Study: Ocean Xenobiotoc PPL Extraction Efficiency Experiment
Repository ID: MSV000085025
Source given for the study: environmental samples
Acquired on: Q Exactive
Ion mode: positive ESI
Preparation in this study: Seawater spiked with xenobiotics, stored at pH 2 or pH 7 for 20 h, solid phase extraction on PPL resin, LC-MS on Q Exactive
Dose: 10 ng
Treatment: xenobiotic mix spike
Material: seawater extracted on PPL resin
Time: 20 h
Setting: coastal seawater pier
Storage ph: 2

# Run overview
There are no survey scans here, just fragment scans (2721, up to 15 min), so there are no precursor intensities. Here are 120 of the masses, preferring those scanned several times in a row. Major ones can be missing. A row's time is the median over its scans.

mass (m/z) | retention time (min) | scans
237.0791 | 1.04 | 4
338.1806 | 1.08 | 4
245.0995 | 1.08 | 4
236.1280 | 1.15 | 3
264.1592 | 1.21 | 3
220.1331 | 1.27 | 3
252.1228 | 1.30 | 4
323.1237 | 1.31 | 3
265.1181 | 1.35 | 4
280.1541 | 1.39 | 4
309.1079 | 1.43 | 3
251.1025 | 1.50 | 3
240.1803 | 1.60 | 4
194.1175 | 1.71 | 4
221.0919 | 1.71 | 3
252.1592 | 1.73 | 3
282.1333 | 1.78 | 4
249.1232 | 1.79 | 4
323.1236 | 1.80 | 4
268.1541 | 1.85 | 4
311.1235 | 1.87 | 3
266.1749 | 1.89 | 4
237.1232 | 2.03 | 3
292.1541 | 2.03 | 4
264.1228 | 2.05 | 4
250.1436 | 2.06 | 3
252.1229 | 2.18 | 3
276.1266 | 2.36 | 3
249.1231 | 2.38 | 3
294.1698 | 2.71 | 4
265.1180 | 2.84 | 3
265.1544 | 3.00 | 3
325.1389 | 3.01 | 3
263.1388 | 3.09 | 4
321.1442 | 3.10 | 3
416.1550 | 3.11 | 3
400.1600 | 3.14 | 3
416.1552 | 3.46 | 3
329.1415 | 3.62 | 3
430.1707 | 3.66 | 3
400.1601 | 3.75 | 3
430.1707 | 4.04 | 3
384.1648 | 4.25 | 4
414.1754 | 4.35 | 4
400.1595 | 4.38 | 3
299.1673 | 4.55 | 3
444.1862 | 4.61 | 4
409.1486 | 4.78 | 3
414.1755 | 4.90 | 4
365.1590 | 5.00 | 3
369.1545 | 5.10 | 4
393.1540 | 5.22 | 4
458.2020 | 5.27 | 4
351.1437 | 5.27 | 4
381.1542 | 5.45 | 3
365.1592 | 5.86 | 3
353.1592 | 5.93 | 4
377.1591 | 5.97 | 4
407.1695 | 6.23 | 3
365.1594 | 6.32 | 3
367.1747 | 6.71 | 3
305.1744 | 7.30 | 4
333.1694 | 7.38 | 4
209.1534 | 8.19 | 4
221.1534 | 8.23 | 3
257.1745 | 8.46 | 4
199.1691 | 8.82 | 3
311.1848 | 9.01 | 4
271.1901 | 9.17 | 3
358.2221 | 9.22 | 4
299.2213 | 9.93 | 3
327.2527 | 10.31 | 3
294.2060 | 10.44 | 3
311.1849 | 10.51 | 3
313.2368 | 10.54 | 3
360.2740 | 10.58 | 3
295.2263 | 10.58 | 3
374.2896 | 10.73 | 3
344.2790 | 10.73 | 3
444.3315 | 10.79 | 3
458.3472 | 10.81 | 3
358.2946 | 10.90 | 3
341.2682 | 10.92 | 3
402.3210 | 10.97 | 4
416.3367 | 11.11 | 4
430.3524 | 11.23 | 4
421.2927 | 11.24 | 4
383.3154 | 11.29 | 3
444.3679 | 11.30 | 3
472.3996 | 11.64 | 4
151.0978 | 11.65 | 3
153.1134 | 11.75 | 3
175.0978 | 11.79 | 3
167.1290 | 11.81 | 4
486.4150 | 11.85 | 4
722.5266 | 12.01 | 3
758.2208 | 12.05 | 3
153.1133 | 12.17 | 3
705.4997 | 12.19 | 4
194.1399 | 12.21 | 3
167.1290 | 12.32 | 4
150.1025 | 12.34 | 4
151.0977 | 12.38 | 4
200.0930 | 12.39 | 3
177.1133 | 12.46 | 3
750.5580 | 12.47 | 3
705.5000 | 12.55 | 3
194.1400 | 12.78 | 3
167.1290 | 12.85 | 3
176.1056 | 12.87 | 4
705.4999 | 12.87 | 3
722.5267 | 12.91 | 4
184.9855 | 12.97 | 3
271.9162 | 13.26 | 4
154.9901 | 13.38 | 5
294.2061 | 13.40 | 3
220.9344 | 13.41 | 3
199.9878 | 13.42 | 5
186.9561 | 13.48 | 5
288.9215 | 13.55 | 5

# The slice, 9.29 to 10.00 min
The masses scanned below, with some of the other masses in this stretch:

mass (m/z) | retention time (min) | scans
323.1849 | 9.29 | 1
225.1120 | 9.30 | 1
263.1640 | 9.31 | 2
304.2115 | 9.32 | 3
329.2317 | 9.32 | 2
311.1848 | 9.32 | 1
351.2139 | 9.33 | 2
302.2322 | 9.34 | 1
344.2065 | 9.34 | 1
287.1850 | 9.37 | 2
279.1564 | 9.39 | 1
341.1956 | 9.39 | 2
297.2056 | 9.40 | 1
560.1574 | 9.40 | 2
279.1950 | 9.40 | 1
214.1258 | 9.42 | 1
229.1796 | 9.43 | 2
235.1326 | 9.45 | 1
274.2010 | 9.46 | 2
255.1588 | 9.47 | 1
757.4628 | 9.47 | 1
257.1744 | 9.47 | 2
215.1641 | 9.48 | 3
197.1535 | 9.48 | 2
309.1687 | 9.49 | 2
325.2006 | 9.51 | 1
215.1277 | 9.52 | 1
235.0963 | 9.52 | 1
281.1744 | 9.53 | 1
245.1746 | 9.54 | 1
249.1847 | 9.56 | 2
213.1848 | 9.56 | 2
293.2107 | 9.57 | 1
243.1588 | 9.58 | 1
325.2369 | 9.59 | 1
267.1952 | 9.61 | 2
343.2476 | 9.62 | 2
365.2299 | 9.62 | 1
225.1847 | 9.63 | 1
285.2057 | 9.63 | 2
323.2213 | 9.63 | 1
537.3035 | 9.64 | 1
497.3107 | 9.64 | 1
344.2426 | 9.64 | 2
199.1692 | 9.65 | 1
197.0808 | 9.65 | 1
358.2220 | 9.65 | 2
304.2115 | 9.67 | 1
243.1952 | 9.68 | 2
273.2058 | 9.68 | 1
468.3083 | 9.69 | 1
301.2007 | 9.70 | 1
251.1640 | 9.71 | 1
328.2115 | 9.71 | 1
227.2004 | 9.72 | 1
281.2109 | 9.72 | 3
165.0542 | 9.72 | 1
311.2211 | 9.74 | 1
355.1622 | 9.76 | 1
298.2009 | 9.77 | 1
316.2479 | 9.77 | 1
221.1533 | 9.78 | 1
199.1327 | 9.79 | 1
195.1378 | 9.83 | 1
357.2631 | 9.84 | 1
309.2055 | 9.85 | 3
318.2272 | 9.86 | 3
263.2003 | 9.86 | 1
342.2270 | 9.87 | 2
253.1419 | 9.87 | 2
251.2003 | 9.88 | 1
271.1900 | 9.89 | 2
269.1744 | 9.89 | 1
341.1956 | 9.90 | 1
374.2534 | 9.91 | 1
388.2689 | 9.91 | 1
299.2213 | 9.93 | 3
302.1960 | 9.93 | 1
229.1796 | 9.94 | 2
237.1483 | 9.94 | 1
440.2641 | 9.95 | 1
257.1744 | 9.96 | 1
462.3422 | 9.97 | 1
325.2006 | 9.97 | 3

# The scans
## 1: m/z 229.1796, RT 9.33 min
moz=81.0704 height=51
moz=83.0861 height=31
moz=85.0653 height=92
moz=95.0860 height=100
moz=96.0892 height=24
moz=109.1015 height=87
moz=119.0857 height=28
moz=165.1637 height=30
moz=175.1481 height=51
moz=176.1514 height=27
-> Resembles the [M+H-H2O]+ spectrum of Brassylic acid (O=C(O)CCCCCCCCCCCC(=O)O, m/z 227.1642); the precursor differs by +H2. (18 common, 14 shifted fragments) Ion formula C13H25O3+. The formula is firmer than the structure.
Annotated peaks:
175.1481 C13H19+ (3 H2O lost)
165.1637 C12H21+ (CH2O2 + H2O lost)
119.0857 C9H11+
109.1015 C8H13+
95.0860 C7H11+
85.0653 C5H9O+
83.0861 C6H11+
81.0704 C6H9+

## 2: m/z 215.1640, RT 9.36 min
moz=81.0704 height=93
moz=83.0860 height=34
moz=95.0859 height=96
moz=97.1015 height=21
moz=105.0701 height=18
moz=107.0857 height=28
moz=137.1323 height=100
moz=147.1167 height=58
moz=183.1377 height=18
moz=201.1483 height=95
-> Likely formula C12H22O3 ([M+H]+, ion C12H23O3+).
Annotated peaks:
201.1483 C11H21O3+ (CH2 lost)
183.1377 C11H19O2+ (CH4O lost)
147.1167 C11H15+
137.1323 C10H17+ (C2H6O3 lost)
107.0857 C8H11+
105.0701 C8H9+
97.1015 C7H13+
95.0859 C7H11+
83.0860 C6H11+
81.0704 C6H9+

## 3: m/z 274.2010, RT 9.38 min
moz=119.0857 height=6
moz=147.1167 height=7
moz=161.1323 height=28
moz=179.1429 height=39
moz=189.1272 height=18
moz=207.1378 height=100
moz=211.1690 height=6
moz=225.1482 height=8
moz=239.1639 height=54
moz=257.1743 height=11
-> Likely formula C14H24O4 ([M+NH4]+, ion C14H28NO4+).
Annotated peaks:
257.1743 C14H25O4+ (NH3 lost)
239.1639 C14H23O3+ (H2O + NH3 lost)
225.1482 C13H21O3+
211.1690 C13H23O2+ (CH5NO2 lost)
207.1378 C13H19O2+
189.1272 C13H17O+
179.1429 C12H19O+
161.1323 C12H17+
147.1167 C11H15+
119.0857 C9H11+

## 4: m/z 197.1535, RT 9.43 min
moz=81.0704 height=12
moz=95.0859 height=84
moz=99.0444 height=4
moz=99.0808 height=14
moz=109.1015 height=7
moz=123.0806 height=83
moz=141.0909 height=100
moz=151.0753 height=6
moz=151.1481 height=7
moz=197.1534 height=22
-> The ion is C12H21O2+.
Annotated peaks:
197.1534 precursor
151.1481 C11H19+ (CH2O2 lost)
141.0909 C8H13O2+ (C4H8 lost)
123.0806 C8H11O+ (C4H10O lost)
109.1015 C8H13+ (C4H8O2 lost)
99.0808 C6H11O+ (C6H10O lost)
99.0444 C5H7O2+ (C7H14 lost)
95.0859 C7H11+
81.0704 C6H9+

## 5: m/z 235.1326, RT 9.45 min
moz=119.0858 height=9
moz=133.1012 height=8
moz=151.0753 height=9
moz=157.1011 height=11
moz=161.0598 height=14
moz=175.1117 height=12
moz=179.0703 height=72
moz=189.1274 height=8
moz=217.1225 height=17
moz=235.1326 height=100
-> The ion is C14H19O3+.
Annotated peaks:
235.1326 precursor
217.1225 C14H17O2+ (H2O lost)
189.1274 C13H17O+ (CH2O2 lost)
179.0703 C10H11O3+ (C4H8 lost)
175.1117 C12H15O+ (C2H4O2 lost)
161.0598 C10H9O2+ (C4H10O lost)
157.1011 C12H13+ (C2H6O3 lost)
151.0753 C9H11O2+ (C5H8O lost)
119.0858 C9H11+

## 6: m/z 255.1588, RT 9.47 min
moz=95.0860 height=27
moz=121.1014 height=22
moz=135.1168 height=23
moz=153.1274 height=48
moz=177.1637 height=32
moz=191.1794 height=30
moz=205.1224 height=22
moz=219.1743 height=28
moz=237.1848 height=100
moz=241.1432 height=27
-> The ion is C14H23O4+.
Annotated peaks:
241.1432 C13H21O4+ (CH2 lost)
205.1224 C13H17O2+
177.1637 C13H21+ (CH2O4 lost)
153.1274 C10H17O+
135.1168 C10H15+
95.0860 C7H11+

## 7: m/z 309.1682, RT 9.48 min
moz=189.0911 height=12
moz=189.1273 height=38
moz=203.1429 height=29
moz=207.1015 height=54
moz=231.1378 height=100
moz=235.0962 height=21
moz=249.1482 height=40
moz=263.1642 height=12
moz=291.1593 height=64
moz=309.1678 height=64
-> Mass differences fit H2O to 291.1593, CH2O2 to 263.1642, C2H4O2 to 249.1482. No formula scored well. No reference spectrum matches. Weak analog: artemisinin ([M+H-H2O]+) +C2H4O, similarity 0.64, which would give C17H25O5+.

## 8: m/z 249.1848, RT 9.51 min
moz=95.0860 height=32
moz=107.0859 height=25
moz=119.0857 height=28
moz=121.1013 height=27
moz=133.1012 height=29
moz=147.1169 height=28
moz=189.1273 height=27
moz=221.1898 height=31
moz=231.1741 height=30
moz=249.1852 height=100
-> The ion is C16H25O2+.
Annotated peaks:
249.1852 precursor
231.1741 C16H23O+ (H2O lost)
221.1898 C15H25O+ (CO lost)
189.1273 C13H17O+ (C3H8O lost)
147.1169 C11H15+
119.0857 C9H11+
107.0859 C8H11+
95.0860 C7H11+

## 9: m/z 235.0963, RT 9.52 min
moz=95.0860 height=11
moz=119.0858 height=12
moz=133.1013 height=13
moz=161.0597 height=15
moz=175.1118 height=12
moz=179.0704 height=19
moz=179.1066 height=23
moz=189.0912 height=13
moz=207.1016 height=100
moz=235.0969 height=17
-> The ion is C13H15O4+.
Annotated peaks:
235.0969 precursor
207.1016 C12H15O3+ (CO lost)
189.0912 C12H13O2+ (CH2O2 lost)
179.1066 C11H15O2+ (C2O2 lost)
179.0704 C10H11O3+ (C3H4O lost)
161.0597 C10H9O2+ (C3H6O2 lost)
119.0858 C9H11+
95.0860 C7H11+

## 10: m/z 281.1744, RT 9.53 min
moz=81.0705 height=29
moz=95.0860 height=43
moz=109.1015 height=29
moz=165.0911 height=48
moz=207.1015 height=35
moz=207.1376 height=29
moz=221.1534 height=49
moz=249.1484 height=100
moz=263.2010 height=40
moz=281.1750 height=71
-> The ion is C16H25O4+.
Annotated peaks:
281.1750 precursor
249.1484 C15H21O3+ (CH4O lost)
221.1534 C14H21O2+ (C2H4O2 lost)
207.1376 C13H19O2+ (C3H6O2 lost)
207.1015 C12H15O3+ (C4H10O lost)
165.0911 C10H13O2+
109.1015 C8H13+
95.0860 C7H11+
81.0705 C6H9+

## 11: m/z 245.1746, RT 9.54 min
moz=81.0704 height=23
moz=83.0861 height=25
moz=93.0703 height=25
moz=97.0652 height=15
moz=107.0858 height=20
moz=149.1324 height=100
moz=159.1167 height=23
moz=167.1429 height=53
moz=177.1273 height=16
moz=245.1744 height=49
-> Likely formula C13H24O4 ([M+H]+, ion C13H25O4+).
Annotated peaks:
245.1744 precursor
177.1273 C12H17O+
167.1429 C11H19O+ (C2H6O3 lost)
159.1167 C12H15+
149.1324 C11H17+
107.0858 C8H11+
97.0652 C6H9O+
93.0703 C7H9+
83.0861 C6H11+
81.0704 C6H9+
Chance of each structure for C13H24O4 [M+H]+:
12-methoxy-12-oxododecanoic acid, COC(=O)CCCCCCCCCCC(=O)O, p=0.08
Brassylic acid, O=C(O)CCCCCCCCCCCC(=O)O, p=0.03
none of these, p=0.89

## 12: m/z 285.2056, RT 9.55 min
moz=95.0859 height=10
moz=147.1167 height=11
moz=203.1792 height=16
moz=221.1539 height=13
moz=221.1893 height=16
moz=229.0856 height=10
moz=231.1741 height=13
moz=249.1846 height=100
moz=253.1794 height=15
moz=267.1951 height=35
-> The ion is C16H29O4+.
Annotated peaks:
267.1951 C16H27O3+ (H2O lost)
249.1846 C16H25O2+ (2 H2O lost)
231.1741 C16H23O+ (3 H2O lost)
221.1539 C14H21O2+
203.1792 C15H23+
147.1167 C11H15+
95.0859 C7H11+

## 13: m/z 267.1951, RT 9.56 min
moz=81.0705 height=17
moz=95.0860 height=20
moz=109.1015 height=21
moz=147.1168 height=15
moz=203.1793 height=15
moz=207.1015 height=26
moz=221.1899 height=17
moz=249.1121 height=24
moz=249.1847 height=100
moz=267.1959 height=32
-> The ion is C16H27O3+.
Annotated peaks:
267.1959 precursor
249.1847 C16H25O2+ (H2O lost)
221.1899 C15H25O+ (CH2O2 lost)
203.1793 C15H23+ (CH2O2 + H2O lost)
147.1168 C11H15+
109.1015 C8H13+
95.0860 C7H11+
81.0705 C6H9+

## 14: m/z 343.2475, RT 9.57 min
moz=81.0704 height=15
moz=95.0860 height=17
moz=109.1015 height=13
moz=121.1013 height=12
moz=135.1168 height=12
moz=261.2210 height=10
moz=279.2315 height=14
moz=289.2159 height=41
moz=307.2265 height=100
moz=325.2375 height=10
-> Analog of 8-hydroxy-8-(3-octyloxiran-2-yl)octanoic acid (CCCCCCCCC1OC1C(O)CCCCCCC(=O)O); mass difference +27.9949, +CO. (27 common, 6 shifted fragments) That gives C19H34O5 ([M+H]+). The scaffold is a hypothesis.
Annotated peaks:
307.2265 C19H31O3+ (2 H2O lost)
289.2159 C19H29O2+ (3 H2O lost)
279.2315 C18H31O2+ (CH2O2 + H2O lost)
261.2210 C18H29O+
135.1168 C10H15+
109.1015 C8H13+
95.0860 C7H11+
81.0704 C6H9+

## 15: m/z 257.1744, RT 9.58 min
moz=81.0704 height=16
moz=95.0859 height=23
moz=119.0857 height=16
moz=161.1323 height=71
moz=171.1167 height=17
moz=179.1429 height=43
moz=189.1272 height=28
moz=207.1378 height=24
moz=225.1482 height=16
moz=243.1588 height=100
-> Comes out with scan 3, and the two masses fit one molecule, C14H24O4, as [M+NH4]+ there and [M+H]+ here. Tentatively the lipid FA 13:2;O2 methyl ester (C14H24O4, [M+H]+).
Annotated peaks:
243.1588 C13H23O4+ (CH2 lost)
225.1482 C13H21O3+ (CH4O lost)
207.1378 C13H19O2+
189.1272 C13H17O+
179.1429 C12H19O+ (C2H6O3 lost)
171.1167 C13H15+
161.1323 C12H17+
119.0857 C9H11+
95.0859 C7H11+
81.0704 C6H9+

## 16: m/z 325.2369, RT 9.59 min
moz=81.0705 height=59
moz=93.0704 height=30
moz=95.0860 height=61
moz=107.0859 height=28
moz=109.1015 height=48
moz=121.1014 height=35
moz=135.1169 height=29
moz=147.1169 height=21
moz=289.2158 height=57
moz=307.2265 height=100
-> Comes out with scan 14, and the two masses fit one molecule, C19H34O5, as [M+H]+ there and [M+H-H2O]+ here. The ion is then C19H33O4+.
Annotated peaks:
307.2265 C19H31O3+ (H2O lost)
147.1169 C11H15+
135.1169 C10H15+
109.1015 C8H13+
107.0859 C8H11+
95.0860 C7H11+
93.0704 C7H9+
81.0705 C6H9+

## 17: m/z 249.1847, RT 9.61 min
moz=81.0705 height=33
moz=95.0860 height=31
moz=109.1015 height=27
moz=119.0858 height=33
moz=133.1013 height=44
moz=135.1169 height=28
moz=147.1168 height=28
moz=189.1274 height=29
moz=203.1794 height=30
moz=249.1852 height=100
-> The ion is C16H25O2+.
Annotated peaks:
249.1852 precursor
203.1794 C15H23+ (CH2O2 lost)
189.1274 C13H17O+ (C3H8O lost)
147.1168 C11H15+
135.1169 C10H15+
119.0858 C9H11+
109.1015 C8H13+
95.0860 C7H11+
81.0705 C6H9+

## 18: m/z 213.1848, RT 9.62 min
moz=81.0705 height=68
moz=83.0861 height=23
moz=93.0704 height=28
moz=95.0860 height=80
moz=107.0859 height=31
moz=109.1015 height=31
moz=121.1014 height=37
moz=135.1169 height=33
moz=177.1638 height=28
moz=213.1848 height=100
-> Likely formula C13H24O2 ([M+H]+, ion C13H25O2+).
Annotated peaks:
213.1848 precursor
177.1638 C13H21+ (2 H2O lost)
135.1169 C10H15+
109.1015 C8H13+
107.0859 C8H11+
95.0860 C7H11+
93.0704 C7H9+
83.0861 C6H11+
81.0705 C6H9+

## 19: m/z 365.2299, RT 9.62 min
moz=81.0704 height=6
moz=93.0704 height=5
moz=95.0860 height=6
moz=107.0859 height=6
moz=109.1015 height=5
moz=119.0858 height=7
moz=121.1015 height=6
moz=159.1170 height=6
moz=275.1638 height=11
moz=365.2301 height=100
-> Comes out with scan 14, and the two masses fit one molecule, C19H34O5, as [M+H]+ there and [M+Na]+ here. The ion is then C19H34NaO5+.
Annotated peaks:
365.2301 precursor
159.1170 C12H15+
119.0858 C9H11+
109.1015 C8H13+
107.0859 C8H11+
95.0860 C7H11+
93.0704 C7H9+
81.0704 C6H9+

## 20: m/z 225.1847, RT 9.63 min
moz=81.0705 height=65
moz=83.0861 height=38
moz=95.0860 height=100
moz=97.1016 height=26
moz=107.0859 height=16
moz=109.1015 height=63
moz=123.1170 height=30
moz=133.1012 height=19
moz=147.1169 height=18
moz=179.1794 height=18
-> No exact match. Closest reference: FA 20:2 ([M+H]+ 309.2788), shifted by -84.0939 (-C6H12). (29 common, 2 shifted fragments) Ion C14H25O2+, neutral C14H24O2. Probably C6H12 fewer (shorter chain); the site is not known. The formula is firmer than the structure.
Annotated peaks:
147.1169 C11H15+
123.1170 C9H15+
109.1015 C8H13+
107.0859 C8H11+
97.1016 C7H13+
95.0860 C7H11+
83.0861 C6H11+
81.0705 C6H9+

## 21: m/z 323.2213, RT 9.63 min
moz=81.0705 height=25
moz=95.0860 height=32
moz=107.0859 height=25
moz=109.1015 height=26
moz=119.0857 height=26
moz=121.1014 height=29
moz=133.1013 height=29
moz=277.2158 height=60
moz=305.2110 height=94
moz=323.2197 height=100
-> Mass differences fit H2O to 305.2110, CH2O2 to 277.2158. Fragments with one fitting formula: 119.0857 C9H11+, 109.1015 C8H13+, 107.0859 C8H11+, 95.0860 C7H11+, 81.0705 C6H9+. No formula scored well. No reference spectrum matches.

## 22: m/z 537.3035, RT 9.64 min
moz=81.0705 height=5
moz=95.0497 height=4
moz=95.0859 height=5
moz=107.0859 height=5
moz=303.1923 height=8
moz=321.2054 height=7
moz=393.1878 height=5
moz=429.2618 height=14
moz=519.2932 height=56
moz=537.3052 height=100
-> Likely formula C27H46O9 ([M+Na]+, ion C27H46NaO9+).
Annotated peaks:
537.3052 precursor
519.2932 C27H44NaO8+ (H2O lost)
429.2618 C24H38NaO5+
107.0859 C8H11+
95.0859 C7H11+
95.0497 C6H7O+
81.0705 C6H9+

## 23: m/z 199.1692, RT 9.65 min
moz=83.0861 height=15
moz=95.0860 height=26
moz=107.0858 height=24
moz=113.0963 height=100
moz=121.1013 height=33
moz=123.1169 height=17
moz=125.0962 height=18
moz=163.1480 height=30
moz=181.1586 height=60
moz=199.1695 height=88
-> The ion is C12H23O2+.
Annotated peaks:
199.1695 precursor
181.1586 C12H21O+ (H2O lost)
163.1480 C12H19+ (2 H2O lost)
125.0962 C8H13O+ (C4H10O lost)
123.1169 C9H15+ (C3H8O2 lost)
113.0963 C7H13O+ (C5H10O lost)
107.0858 C8H11+
95.0860 C7H11+
83.0861 C6H11+

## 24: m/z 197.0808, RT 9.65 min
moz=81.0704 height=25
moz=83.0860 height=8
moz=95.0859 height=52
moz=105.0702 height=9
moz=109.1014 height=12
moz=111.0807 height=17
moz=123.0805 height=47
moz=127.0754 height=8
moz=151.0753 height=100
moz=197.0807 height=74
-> The ion is C10H13O4+.
Annotated peaks:
197.0807 precursor
151.0753 C9H11O2+ (CH2O2 lost)
127.0754 C7H11O2+ (C3H2O2 lost)
123.0805 C8H11O+ (C2H2O3 lost)
111.0807 C7H11O+ (C3H2O3 lost)
109.1014 C8H13+ (C2O4 lost)
105.0702 C8H9+ (C2H4O4 lost)
95.0859 C7H11+
83.0860 C6H11+
81.0704 C6H9+

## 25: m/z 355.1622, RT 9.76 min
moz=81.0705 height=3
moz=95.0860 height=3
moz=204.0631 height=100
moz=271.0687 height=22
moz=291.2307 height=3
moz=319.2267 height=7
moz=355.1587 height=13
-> [M+Na]+ of C18H24N2O4, probably Isoxaben, CCC(C)(CC)c1cc(NC(=O)c2c(OC)cccc2OC)on1.
Annotated peaks:
271.0687 C12H12N2NaO4+ (C6H12 lost)
204.0631 C9H11NNaO3+
Chance of each structure for C18H24N2O4 [M+Na]+:
Isoxaben, CCC(C)(CC)c1cc(NC(=O)c2c(OC)cccc2OC)on1, p=0.74
10-(2-cyanoprop-2-enoyloxy)decyl 2-cyanoprop-2-enoate, C=C(C#N)C(=O)OCCCCCCCCCCOC(=O)C(=C)C#N, p=0.03
none of these, p=0.23

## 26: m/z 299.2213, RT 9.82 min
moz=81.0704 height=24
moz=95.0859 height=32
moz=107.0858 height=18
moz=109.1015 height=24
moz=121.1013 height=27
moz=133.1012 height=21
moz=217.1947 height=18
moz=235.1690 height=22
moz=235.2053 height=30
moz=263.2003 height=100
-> The ion is C17H31O4+.
Annotated peaks:
263.2003 C17H27O2+ (2 H2O lost)
235.2053 C16H27O+ (CH2O2 + H2O lost)
235.1690 C15H23O2+
217.1947 C16H25+
109.1015 C8H13+
107.0858 C8H11+
95.0859 C7H11+
81.0704 C6H9+

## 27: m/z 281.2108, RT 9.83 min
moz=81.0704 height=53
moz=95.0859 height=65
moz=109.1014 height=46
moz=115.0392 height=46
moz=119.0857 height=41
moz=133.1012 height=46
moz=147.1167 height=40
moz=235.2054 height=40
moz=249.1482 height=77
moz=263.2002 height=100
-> The ion is C17H29O3+.
Annotated peaks:
263.2002 C17H27O2+ (H2O lost)
235.2054 C16H27O+ (CH2O2 lost)
147.1167 C11H15+
119.0857 C9H11+
115.0392 C5H7O3+
109.1014 C8H13+
95.0859 C7H11+
81.0704 C6H9+

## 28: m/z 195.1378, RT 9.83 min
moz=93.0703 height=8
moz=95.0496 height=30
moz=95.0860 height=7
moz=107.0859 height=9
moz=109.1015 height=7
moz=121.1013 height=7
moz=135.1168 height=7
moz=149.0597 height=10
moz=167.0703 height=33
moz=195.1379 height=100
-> The ion is C12H19O2+.
Annotated peaks:
195.1379 precursor
135.1168 C10H15+ (C2H4O2 lost)
109.1015 C8H13+ (C4H6O2 lost)
107.0859 C8H11+ (C4H8O2 lost)
95.0860 C7H11+
95.0496 C6H7O+
93.0703 C7H9+

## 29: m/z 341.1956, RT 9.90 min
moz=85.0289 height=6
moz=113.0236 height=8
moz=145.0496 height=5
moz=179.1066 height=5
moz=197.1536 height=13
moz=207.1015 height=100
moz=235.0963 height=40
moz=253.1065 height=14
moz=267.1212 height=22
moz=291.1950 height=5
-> Likely formula C18H28O6 ([M+H]+, ion C18H29O6+).
Annotated peaks:
207.1015 C12H15O3+
197.1536 C12H21O2+
179.1066 C11H15O2+
145.0496 C6H9O4+
113.0236 C5H5O3+
85.0289 C4H5O2+

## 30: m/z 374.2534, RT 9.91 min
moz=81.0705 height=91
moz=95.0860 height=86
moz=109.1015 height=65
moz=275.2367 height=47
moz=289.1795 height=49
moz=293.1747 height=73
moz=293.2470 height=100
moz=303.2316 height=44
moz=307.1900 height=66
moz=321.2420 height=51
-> Likely formula C19H32O6 ([M+NH4]+, ion C19H36NO6+).
Annotated peaks:
293.1747 C17H25O4+
289.1795 C18H25O3+
109.1015 C8H13+
95.0860 C7H11+
81.0705 C6H9+

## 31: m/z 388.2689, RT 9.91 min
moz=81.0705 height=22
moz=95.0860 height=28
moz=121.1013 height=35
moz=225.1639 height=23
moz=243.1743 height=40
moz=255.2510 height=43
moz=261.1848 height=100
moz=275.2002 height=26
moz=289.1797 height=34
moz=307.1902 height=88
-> Likely formula C20H34O6 ([M+NH4]+, ion C20H38NO6+).
Annotated peaks:
307.1902 C18H27O4+
289.1797 C18H25O3+
275.2002 C18H27O2+
261.1848 C17H25O2+
243.1743 C17H23O+
225.1639 C17H21+
95.0860 C7H11+
81.0705 C6H9+

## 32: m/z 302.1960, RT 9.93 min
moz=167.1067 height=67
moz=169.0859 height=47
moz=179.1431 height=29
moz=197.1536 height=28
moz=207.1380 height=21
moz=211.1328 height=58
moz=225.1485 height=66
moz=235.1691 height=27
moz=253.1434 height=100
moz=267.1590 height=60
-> The ion is C15H28NO5+.
Annotated peaks:
267.1590 C15H23O4+ (H2O + NH3 lost)
253.1434 C14H21O4+
225.1485 C13H21O3+ (C2H7NO2 lost)
211.1328 C12H19O3+ (C3H9NO2 lost)
207.1380 C13H19O2+
197.1536 C12H21O2+
179.1431 C12H19O+
169.0859 C9H13O3+
167.1067 C10H15O2+

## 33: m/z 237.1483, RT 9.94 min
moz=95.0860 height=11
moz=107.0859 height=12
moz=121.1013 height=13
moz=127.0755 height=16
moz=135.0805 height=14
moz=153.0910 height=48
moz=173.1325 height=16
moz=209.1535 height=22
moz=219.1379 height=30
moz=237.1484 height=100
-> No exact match. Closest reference: Terrecyclic Acid, C=C1C(=O)CC2C3CCC(C(=O)O)C12CC3(C)C ([M+H]+ 249.1485), shifted by -12.0000 (-C). (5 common, 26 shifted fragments) Ion C14H21O3+, neutral C14H20O3. The formula is firmer than the structure.
Annotated peaks:
237.1484 precursor
219.1379 C14H19O2+ (H2O lost)
209.1535 C13H21O2+ (CO lost)
173.1325 C13H17+ (CH2O2 + H2O lost)
153.0910 C9H13O2+ (C5H8O lost)
135.0805 C9H11O+
107.0859 C8H11+
95.0860 C7H11+

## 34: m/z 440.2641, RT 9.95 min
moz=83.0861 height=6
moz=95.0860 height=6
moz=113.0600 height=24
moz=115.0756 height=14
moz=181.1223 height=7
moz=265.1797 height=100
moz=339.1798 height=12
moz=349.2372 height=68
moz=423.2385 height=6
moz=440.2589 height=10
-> Ion formula probably C23H38NO7+.
Annotated peaks:
423.2385 C23H35O7+ (NH3 lost)
349.2372 C21H33O4+ (C2H5NO3 lost)
265.1797 C16H25O3+
181.1223 C11H17O2+
115.0756 C6H11O2+
113.0600 C6H9O2+
95.0860 C7H11+
83.0861 C6H11+

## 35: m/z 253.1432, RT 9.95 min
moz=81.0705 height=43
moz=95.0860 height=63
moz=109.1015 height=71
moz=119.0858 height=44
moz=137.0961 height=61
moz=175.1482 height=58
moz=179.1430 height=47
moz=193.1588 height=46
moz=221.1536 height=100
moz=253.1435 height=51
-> The ion is C14H21O4+.
Annotated peaks:
253.1435 precursor
179.1430 C12H19O+ (C2H2O3 lost)
175.1482 C13H19+ (CH2O4 lost)
137.0961 C9H13O+
119.0858 C9H11+
109.1015 C8H13+
95.0860 C7H11+
81.0705 C6H9+

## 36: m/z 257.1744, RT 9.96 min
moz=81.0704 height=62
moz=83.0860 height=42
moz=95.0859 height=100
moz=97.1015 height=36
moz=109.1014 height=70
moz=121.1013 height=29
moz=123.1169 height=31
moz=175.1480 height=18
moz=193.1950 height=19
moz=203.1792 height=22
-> The ion is C14H25O4+.
Annotated peaks:
175.1480 C13H19+
123.1169 C9H15+
109.1014 C8H13+
97.1015 C7H13+
95.0859 C7H11+
83.0860 C6H11+
81.0704 C6H9+

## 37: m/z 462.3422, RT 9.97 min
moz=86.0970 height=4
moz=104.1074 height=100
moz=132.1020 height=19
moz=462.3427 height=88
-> The ion is C24H48NO7+.
Annotated peaks:
462.3427 precursor
132.1020 C6H14NO2+
104.1074 C5H14NO+

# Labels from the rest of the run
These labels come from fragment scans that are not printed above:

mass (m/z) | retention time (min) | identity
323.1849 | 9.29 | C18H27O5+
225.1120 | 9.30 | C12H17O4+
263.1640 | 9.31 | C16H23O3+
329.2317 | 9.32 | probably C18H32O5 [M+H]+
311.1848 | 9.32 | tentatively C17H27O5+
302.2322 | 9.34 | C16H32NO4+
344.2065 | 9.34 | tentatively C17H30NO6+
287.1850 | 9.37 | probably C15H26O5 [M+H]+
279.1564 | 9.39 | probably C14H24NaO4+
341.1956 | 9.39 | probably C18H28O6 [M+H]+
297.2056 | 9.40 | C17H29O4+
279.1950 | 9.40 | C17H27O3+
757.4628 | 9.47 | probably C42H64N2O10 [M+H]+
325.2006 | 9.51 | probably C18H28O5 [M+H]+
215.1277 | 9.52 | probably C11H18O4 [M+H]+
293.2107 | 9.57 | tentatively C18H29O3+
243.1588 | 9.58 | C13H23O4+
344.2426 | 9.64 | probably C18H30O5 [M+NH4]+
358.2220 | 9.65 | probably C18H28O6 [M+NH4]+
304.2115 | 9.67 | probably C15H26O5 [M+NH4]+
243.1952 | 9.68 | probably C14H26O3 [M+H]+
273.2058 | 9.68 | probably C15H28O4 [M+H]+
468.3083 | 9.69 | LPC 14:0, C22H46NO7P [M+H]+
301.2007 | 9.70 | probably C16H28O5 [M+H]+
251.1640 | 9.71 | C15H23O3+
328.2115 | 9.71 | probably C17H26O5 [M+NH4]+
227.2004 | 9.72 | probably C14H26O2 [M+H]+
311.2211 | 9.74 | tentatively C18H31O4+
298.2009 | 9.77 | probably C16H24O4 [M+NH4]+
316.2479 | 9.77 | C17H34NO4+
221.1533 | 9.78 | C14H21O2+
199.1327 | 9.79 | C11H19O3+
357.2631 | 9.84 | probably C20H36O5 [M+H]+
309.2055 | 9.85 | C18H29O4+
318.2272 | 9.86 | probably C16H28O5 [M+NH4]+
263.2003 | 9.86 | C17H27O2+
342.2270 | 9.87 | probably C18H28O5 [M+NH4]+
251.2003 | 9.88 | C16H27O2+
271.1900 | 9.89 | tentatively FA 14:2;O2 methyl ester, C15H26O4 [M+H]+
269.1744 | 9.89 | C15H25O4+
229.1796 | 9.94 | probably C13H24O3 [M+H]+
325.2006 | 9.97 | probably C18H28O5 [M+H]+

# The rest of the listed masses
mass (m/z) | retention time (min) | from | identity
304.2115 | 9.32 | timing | probably [M+NH4]+ of the molecule that gives 287.1850 (C15H26O5)
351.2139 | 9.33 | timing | probably [M+Na]+ of the molecule that gives 329.2317 (C18H32O5)
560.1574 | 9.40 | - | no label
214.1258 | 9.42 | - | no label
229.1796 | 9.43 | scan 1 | C13H25O3+
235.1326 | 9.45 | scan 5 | C14H19O3+
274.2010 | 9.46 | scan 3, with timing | probably [M+NH4]+ of the molecule that gives 257.1744 (tentatively FA 13:2;O2 methyl ester)
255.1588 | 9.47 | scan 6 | C14H23O4+
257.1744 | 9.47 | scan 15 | tentatively FA 13:2;O2 methyl ester, C14H24O4 [M+H]+
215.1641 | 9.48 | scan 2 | probably C12H22O3 [M+H]+
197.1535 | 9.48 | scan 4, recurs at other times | C12H21O2+ (perhaps background, or a peak's tail)
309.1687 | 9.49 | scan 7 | no label
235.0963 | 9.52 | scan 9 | C13H15O4+
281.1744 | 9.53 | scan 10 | C16H25O4+
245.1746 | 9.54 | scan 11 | probably C13H24O4 [M+H]+
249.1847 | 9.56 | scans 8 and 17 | C16H25O2+
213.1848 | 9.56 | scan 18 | probably C13H24O2 [M+H]+
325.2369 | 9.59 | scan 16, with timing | probably [M+H-H2O]+ of the molecule that gives 343.2476 (C19H34O5)
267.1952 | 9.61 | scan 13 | C16H27O3+
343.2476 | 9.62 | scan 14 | probably C19H34O5 [M+H]+
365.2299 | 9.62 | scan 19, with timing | probably [M+Na]+ of the molecule that gives 343.2476 (C19H34O5)
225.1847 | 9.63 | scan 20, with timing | probably [M+H-H2O]+ of the molecule that gives 243.1952 (C14H26O3)
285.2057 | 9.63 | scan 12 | C16H29O4+
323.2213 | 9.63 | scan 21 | no label
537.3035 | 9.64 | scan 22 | probably C27H46O9 [M+Na]+
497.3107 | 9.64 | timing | probably [M+H-H2O]+ of the molecule that gives 537.3035 (C27H46O9)
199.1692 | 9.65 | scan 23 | C12H23O2+
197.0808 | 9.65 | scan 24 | C10H13O4+
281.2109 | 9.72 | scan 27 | C17H29O3+
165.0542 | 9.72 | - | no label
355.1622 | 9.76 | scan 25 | likely Isoxaben, C18H24N2O4 [M+Na]+
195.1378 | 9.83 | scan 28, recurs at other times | C12H19O2+ (perhaps background, or a peak's tail)
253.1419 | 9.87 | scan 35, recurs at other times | C14H21O4+ (perhaps background, or a peak's tail)
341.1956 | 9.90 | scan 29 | probably C18H28O6 [M+H]+
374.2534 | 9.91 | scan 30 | probably C19H32O6 [M+NH4]+
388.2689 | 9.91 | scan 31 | probably C20H34O6 [M+NH4]+
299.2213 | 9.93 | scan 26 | C17H31O4+
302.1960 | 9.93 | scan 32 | C15H28NO5+
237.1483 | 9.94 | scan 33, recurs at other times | probably C14H20O3 [M+H]+ (perhaps background, or a peak's tail)
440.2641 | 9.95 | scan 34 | tentatively C23H38NO7+
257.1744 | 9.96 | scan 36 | C14H25O4+
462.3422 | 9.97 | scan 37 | C24H48NO7+

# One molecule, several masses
- At 9.32 min, 2 masses probably come from one molecule, C18H32O5: 329.2317 [M+H]+ and 351.2139 [M+Na]+.
- At 9.37 min, 2 masses probably come from one molecule, C15H26O5: 287.1850 [M+H]+ and 304.2115 [M+NH4]+.
- At 9.47 min, 2 masses probably come from one molecule, tentatively FA 13:2;O2 methyl ester (C14H24O4): 257.1744 [M+H]+ and 274.2010 [M+NH4]+.
- At 9.62 min, 3 masses probably come from one molecule, C19H34O5: 343.2476 [M+H]+, 365.2299 [M+Na]+ and 325.2369 [M+H-H2O]+.
- At 9.64 min, 2 masses probably come from one molecule, C27H46O9: 537.3035 [M+Na]+ and 497.3107 [M+H-H2O]+.
- At 9.68 min, 2 masses probably come from one molecule, C14H26O3: 243.1952 [M+H]+ and 225.1847 [M+H-H2O]+.